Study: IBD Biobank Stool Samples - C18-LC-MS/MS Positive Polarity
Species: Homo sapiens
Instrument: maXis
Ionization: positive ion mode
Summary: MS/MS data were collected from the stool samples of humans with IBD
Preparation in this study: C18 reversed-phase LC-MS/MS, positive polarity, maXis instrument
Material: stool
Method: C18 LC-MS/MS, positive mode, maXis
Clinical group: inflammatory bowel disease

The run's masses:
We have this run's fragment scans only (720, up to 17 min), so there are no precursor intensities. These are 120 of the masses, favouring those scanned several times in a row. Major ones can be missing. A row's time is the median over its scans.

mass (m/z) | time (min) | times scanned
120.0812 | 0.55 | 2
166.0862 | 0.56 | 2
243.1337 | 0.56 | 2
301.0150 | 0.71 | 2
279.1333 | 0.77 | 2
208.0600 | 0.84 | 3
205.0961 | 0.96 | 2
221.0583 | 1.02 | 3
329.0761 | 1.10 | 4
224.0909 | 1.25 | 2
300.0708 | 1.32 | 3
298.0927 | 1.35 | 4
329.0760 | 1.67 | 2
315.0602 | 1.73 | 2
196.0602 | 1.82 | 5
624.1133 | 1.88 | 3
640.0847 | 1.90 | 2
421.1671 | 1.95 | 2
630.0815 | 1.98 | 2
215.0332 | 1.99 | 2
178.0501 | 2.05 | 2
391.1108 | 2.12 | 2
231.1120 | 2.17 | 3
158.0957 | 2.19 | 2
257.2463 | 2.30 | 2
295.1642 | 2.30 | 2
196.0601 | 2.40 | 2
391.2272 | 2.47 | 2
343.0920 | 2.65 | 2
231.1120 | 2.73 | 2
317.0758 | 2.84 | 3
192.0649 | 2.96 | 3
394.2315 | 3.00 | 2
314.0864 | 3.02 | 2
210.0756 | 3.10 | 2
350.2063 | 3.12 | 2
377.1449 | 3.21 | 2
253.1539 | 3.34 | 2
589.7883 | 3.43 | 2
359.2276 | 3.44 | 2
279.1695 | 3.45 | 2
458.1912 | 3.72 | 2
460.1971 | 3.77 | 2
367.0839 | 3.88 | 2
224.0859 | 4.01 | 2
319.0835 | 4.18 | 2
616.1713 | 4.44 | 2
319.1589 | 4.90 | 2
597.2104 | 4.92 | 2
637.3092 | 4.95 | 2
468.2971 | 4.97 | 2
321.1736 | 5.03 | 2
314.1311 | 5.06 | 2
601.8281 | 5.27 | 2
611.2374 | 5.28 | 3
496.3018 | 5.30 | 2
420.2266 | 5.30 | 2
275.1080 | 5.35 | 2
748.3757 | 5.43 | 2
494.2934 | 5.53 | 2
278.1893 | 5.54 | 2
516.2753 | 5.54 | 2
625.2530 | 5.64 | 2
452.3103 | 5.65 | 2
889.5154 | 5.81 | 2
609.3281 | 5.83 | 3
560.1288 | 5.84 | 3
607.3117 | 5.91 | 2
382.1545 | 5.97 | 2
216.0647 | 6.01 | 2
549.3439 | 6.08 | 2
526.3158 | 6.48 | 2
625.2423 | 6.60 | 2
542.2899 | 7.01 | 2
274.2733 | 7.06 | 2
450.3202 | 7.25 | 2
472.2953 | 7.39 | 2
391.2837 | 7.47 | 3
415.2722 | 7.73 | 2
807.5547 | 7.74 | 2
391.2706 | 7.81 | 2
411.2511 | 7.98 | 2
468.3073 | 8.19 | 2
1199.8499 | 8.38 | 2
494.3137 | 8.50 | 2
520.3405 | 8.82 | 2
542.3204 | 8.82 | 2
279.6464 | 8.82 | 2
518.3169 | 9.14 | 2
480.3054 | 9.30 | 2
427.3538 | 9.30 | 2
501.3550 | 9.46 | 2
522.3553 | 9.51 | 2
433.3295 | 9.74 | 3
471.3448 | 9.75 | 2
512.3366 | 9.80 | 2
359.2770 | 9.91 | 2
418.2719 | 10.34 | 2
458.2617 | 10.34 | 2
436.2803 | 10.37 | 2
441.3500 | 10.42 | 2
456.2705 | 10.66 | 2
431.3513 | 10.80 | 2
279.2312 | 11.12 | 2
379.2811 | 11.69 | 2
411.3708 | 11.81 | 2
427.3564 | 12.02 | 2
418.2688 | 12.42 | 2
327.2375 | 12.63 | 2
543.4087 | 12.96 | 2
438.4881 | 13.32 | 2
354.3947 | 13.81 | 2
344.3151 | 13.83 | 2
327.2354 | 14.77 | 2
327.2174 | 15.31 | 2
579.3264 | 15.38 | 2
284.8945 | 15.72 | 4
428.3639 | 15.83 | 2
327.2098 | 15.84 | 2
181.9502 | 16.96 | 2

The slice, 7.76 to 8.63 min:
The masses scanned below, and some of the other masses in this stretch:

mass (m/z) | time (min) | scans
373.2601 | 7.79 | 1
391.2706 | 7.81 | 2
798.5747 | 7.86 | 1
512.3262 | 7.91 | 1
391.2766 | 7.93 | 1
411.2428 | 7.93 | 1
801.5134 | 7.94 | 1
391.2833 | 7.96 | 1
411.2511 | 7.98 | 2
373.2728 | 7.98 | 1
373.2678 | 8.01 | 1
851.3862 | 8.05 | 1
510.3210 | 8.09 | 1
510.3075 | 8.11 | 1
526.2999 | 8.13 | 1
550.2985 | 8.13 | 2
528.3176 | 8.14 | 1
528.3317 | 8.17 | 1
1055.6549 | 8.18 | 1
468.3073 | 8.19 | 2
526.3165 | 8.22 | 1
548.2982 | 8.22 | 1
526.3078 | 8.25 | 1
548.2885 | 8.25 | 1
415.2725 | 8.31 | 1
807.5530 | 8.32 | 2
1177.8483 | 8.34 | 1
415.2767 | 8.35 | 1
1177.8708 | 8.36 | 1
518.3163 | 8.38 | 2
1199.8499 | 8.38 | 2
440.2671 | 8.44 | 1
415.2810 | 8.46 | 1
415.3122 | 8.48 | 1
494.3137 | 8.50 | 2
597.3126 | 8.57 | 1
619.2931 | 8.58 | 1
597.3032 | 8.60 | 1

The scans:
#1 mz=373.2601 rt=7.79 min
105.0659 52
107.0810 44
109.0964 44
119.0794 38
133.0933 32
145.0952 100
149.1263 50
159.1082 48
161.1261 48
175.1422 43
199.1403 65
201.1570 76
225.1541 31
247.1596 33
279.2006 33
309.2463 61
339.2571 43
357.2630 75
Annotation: Not annotated.

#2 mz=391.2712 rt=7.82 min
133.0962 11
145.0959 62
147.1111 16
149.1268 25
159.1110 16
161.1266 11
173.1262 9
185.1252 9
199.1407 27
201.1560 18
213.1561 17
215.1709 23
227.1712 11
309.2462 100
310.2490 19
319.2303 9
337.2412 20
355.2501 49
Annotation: Precursor loses 2 H2O to 355.2501. Low-mass fragments fit 149.1268 C6H17N2O2+, 147.1111 C6H15N2O2+, 145.0959 C6H13N2O2+, 133.0962 C5H13N2O2+.

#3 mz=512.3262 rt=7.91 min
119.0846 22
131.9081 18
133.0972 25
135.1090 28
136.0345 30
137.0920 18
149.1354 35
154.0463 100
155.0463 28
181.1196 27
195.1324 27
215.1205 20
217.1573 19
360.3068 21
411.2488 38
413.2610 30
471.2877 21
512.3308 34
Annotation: Low-mass fragments fit 119.0846 C9H11+.

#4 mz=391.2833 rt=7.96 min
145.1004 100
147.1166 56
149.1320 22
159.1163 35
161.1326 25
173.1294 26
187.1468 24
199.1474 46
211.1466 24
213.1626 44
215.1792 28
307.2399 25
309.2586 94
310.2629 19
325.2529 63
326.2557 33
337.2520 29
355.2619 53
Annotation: Formula C24H38O4, ion [M+H]+. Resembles 12-Ketolithocholic acid (CC(CCC(=O)O)C1CCC2C3CCC4CC(O)CCC4(C)C3CC(=O)C12C) but not peak for peak; possibly an isomer.
Assigned peaks:
145.1004 C11H13+
147.1166 C11H15+
149.1320 C11H17+
159.1163 C12H15+
161.1326 C12H17+
187.1468 C14H19+
199.1474 C15H19+
211.1466 C16H19+
213.1626 C16H21+
215.1792 C16H23+
309.2586 C23H33+
337.2520 C24H33O+
355.2619 C24H35O2+

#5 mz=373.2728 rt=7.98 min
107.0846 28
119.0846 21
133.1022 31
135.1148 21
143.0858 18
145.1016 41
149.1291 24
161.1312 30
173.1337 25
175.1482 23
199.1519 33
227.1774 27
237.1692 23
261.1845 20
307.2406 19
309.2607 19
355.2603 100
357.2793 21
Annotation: Comes out with scan 4, and together they fit one molecule, C24H38O4, as [M+H]+ there and [M+H-H2O]+ here. That would make the ion C24H37O3+.

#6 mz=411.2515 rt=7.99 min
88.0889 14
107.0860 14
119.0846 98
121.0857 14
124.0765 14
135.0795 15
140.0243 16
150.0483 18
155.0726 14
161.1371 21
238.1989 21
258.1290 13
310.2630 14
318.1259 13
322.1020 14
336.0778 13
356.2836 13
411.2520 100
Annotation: Best ion formula, uncertain: C26H35O4+.

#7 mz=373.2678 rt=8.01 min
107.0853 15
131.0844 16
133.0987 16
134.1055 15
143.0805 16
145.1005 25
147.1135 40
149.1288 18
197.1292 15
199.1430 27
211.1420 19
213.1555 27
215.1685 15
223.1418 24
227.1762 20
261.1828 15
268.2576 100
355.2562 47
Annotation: Precursor loses H2O to 355.2562. Low-mass fragments fit 145.1005 C11H13+, 143.0805 C6H11N2O2+, 107.0853 C8H11+.

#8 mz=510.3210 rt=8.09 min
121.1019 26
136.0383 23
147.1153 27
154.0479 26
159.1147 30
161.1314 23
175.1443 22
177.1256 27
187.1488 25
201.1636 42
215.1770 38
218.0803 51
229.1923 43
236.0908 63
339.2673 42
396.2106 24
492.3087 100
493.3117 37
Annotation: Best ion formula, uncertain: C31H44NO5+. (p = 0.70).
Chance of each structure for C31H45NO6 [M+H-H2O]+:
CC(CCC(=O)Nc1ccc(O)c(C(=O)O)c1)C1CCC2C3CCC4CC(O)CCC4(C)C3CC(O)C12C (in silico): 20%
other: 80%
Assigned peaks:
121.1019 C9H13+
136.0383 C7H6NO2+
147.1153 C11H15+
161.1314 C12H17+
177.1256 C12H17O+
187.1488 C14H19+
201.1636 C15H21+
215.1770 C16H23+
218.0803 C12H12NO3+
236.0908 C12H14NO4+
339.2673 C24H35O+
492.3087 C31H42NO4+

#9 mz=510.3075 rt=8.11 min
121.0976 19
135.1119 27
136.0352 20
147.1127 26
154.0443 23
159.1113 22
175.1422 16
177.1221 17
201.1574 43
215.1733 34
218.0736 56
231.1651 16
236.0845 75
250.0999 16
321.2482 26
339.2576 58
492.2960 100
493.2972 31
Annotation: Precursor loses H2O to 492.2960. Low-mass fragments fit 135.1119 C5H15N2O2+.

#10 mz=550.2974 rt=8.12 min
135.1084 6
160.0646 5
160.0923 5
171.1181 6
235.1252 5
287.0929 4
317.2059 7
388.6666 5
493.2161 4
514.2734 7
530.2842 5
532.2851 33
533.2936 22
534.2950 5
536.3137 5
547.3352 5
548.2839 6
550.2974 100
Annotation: Precursor loses H2O to 532.2851, 2 H2O to 514.2734.

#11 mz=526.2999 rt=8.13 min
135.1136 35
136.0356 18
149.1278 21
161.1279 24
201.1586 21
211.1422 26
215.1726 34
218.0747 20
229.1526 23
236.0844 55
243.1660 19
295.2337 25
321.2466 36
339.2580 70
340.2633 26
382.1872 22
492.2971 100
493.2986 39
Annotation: No confident match or formula.

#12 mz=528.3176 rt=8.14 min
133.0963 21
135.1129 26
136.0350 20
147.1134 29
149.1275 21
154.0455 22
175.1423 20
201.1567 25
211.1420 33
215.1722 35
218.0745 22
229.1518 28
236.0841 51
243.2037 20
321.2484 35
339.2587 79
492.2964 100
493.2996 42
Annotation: Precursor loses 2 H2O to 492.2964. Low-mass fragments fit 149.1275 C6H17N2O2+, 133.0963 C5H13N2O2+.

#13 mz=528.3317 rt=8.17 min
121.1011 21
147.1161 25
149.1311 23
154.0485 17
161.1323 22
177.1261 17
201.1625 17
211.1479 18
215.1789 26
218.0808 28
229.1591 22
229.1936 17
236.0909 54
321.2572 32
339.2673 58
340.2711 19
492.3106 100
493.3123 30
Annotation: Ion formula C31H46NO6+; adduct and structure open. (p = 0.98). Likely class: Steroids and steroid derivatives.
Assigned peaks:
121.1011 C9H13+
147.1161 C11H15+
149.1311 C11H17+
154.0485 C7H8NO3+
161.1323 C12H17+
177.1261 C12H17O+
201.1625 C15H21+
211.1479 C16H19+
215.1789 C16H23+
218.0808 C12H12NO3+
229.1591 C16H21O+
229.1936 C17H25+
236.0909 C12H14NO4+
321.2572 C24H33+
339.2673 C24H35O+
492.3106 C31H42NO4+

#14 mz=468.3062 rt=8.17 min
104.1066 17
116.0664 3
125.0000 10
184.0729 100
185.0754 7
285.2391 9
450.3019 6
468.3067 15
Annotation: Lipid: LPC 14:0 (C22H46NO7P, [M+H]+). The spectrum gives chain length, not branching or attachment site.
Assigned peaks:
104.1066 C5H14NO+
125.0000 C2H6O4P+
184.0729 C5H15NO4P+
285.2391 C17H33O3+
468.3067 precursor

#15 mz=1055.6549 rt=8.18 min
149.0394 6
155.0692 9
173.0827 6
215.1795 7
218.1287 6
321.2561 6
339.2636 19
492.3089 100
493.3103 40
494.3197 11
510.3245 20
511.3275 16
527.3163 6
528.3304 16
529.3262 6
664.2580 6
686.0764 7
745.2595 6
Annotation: Likely formula C31H45NO6 ([2M+H]+, ion C62H91N2O12+). This ion alone may not settle the call. (p = 0.80).
Assigned peaks:
155.0692 C8H11O3+
215.1795 C16H23+
321.2561 C24H33+
339.2636 C19H35N2O3+
492.3089 C31H42NO4+
510.3245 C24H48NO10+

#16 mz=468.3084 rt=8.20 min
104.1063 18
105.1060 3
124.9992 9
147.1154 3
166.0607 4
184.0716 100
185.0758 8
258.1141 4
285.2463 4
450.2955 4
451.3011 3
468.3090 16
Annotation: Fragments are those of a lysophosphatidylcholine. Mass fits LPC 14:0, C22H46NO7P, as [M+H]+. The spectrum gives chain length, not branching or attachment site.
Assigned peaks:
104.1063 C5H14NO+
124.9992 C2H6O4P+
184.0716 C5H15NO4P+
450.2955 C22H45NO6P+
468.3090 precursor

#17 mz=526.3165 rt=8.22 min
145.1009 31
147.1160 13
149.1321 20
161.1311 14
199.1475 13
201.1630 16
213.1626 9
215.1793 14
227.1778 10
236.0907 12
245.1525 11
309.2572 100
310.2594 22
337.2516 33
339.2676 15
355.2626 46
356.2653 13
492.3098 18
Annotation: Low-mass fragments fit 149.1321 C11H17+, 147.1160 C11H15+, 145.1009 C11H13+. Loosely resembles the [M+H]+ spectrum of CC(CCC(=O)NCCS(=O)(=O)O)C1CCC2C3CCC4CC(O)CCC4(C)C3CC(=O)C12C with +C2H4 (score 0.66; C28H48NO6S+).

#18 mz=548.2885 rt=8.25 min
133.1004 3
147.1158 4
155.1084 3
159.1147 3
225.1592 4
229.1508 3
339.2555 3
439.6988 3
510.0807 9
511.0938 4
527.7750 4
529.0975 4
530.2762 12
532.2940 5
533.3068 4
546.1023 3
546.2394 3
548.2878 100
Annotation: Precursor loses H2O to 530.2762. Low-mass fragments fit 147.1158 C11H15+, 133.1004 C10H13+.

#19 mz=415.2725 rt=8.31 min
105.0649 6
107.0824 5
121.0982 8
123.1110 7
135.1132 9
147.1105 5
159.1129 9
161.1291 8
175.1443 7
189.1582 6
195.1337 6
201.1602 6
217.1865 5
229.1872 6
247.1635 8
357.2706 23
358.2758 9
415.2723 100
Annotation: Low-mass fragments fit 105.0649 C3H9N2O2+.

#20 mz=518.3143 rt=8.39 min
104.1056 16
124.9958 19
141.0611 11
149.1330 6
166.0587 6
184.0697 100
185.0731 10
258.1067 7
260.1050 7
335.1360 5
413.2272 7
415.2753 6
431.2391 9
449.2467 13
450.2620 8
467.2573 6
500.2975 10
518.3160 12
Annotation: Low-mass fragments fit 149.1330 C11H17+, 104.1056 C5H14NO+. Commonly read as 104.1056 (choline), though other structures fit.

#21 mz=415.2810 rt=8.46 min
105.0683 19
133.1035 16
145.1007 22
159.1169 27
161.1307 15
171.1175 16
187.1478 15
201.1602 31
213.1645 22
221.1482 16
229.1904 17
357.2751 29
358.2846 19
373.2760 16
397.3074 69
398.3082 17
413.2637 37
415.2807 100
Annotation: Ion formula C24H40NaO4+; adduct and structure open.

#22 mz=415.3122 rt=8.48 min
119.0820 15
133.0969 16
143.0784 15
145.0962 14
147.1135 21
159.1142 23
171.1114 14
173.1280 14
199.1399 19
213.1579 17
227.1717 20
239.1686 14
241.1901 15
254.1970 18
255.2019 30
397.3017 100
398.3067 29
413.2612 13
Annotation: Precursor loses H2O to 397.3017. Low-mass fragments fit 145.0962 C6H13N2O2+.

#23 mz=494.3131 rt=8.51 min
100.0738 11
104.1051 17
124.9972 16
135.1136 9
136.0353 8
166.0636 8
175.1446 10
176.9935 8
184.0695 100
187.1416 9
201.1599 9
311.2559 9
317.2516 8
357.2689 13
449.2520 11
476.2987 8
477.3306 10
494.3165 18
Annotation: Precursor loses C2H7N to 449.2520.

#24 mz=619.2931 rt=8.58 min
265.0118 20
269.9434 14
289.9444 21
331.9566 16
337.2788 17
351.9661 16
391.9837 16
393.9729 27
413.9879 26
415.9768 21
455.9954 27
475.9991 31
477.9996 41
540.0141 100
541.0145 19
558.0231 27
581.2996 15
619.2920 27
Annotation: No annotation.

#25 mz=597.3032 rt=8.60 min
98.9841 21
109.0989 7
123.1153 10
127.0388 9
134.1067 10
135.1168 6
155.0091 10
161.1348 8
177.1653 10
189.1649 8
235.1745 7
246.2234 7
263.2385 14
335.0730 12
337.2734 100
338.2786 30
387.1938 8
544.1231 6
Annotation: Probably LPI 18:2, C27H49O12P, as [M+H]+. (p = 0.71).
Assigned peaks:
98.9841 H4O4P+
123.1153 C9H15+
127.0388 C6H7O3+
135.1168 C10H15+
155.0091 C3H8O5P+
335.0730 C9H20O11P+
337.2734 C21H37O3+
387.1938 C19H32O6P+

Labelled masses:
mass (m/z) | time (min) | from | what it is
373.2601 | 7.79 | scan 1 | not assigned
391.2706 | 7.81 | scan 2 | not assigned
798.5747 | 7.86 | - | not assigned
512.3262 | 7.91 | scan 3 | not assigned
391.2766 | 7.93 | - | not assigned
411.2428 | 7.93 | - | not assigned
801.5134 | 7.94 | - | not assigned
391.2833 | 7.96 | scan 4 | tentatively 12-Ketolithocholic acid or an isomer, C24H38O4 [M+H]+
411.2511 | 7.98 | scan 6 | tentatively C26H35O4+
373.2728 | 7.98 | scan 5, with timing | probably [M+H-H2O]+ of the molecule that gives 391.2833 (tentatively 12-Ketolithocholic acid or an isomer)
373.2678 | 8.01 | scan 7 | not assigned
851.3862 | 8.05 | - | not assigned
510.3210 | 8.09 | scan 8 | tentatively C31H44NO5+
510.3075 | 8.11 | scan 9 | not assigned
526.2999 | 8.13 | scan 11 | not assigned
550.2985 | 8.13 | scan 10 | not assigned
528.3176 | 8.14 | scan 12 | not assigned
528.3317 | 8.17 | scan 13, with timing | probably [M+H]+ of the molecule that gives 1055.6549 (C31H45NO6)
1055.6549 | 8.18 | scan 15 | probably C31H45NO6 [2M+H]+
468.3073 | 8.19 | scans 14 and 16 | LPC 14:0, C22H46NO7P [M+H]+
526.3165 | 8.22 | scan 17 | not assigned
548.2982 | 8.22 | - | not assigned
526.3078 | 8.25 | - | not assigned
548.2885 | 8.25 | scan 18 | not assigned
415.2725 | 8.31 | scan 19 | not assigned
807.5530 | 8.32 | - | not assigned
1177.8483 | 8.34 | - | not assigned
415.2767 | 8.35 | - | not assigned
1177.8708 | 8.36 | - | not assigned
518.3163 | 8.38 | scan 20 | not assigned
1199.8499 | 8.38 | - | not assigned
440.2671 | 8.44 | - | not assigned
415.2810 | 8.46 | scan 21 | probably C24H40NaO4+
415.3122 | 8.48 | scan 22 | not assigned
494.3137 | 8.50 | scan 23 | not assigned
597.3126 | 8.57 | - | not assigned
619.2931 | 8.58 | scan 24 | not assigned
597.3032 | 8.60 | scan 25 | likely LPI 18:2, C27H49O12P [M+H]+

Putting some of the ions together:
- At 7.96 min, 2 masses probably come from one molecule, tentatively 12-Ketolithocholic acid or an isomer (C24H38O4): 391.2833 [M+H]+ and 373.2728 [M+H-H2O]+.
- At 8.18 min, 2 masses probably come from one molecule, C31H45NO6: 1055.6549 [2M+H]+ and 528.3317 [M+H]+.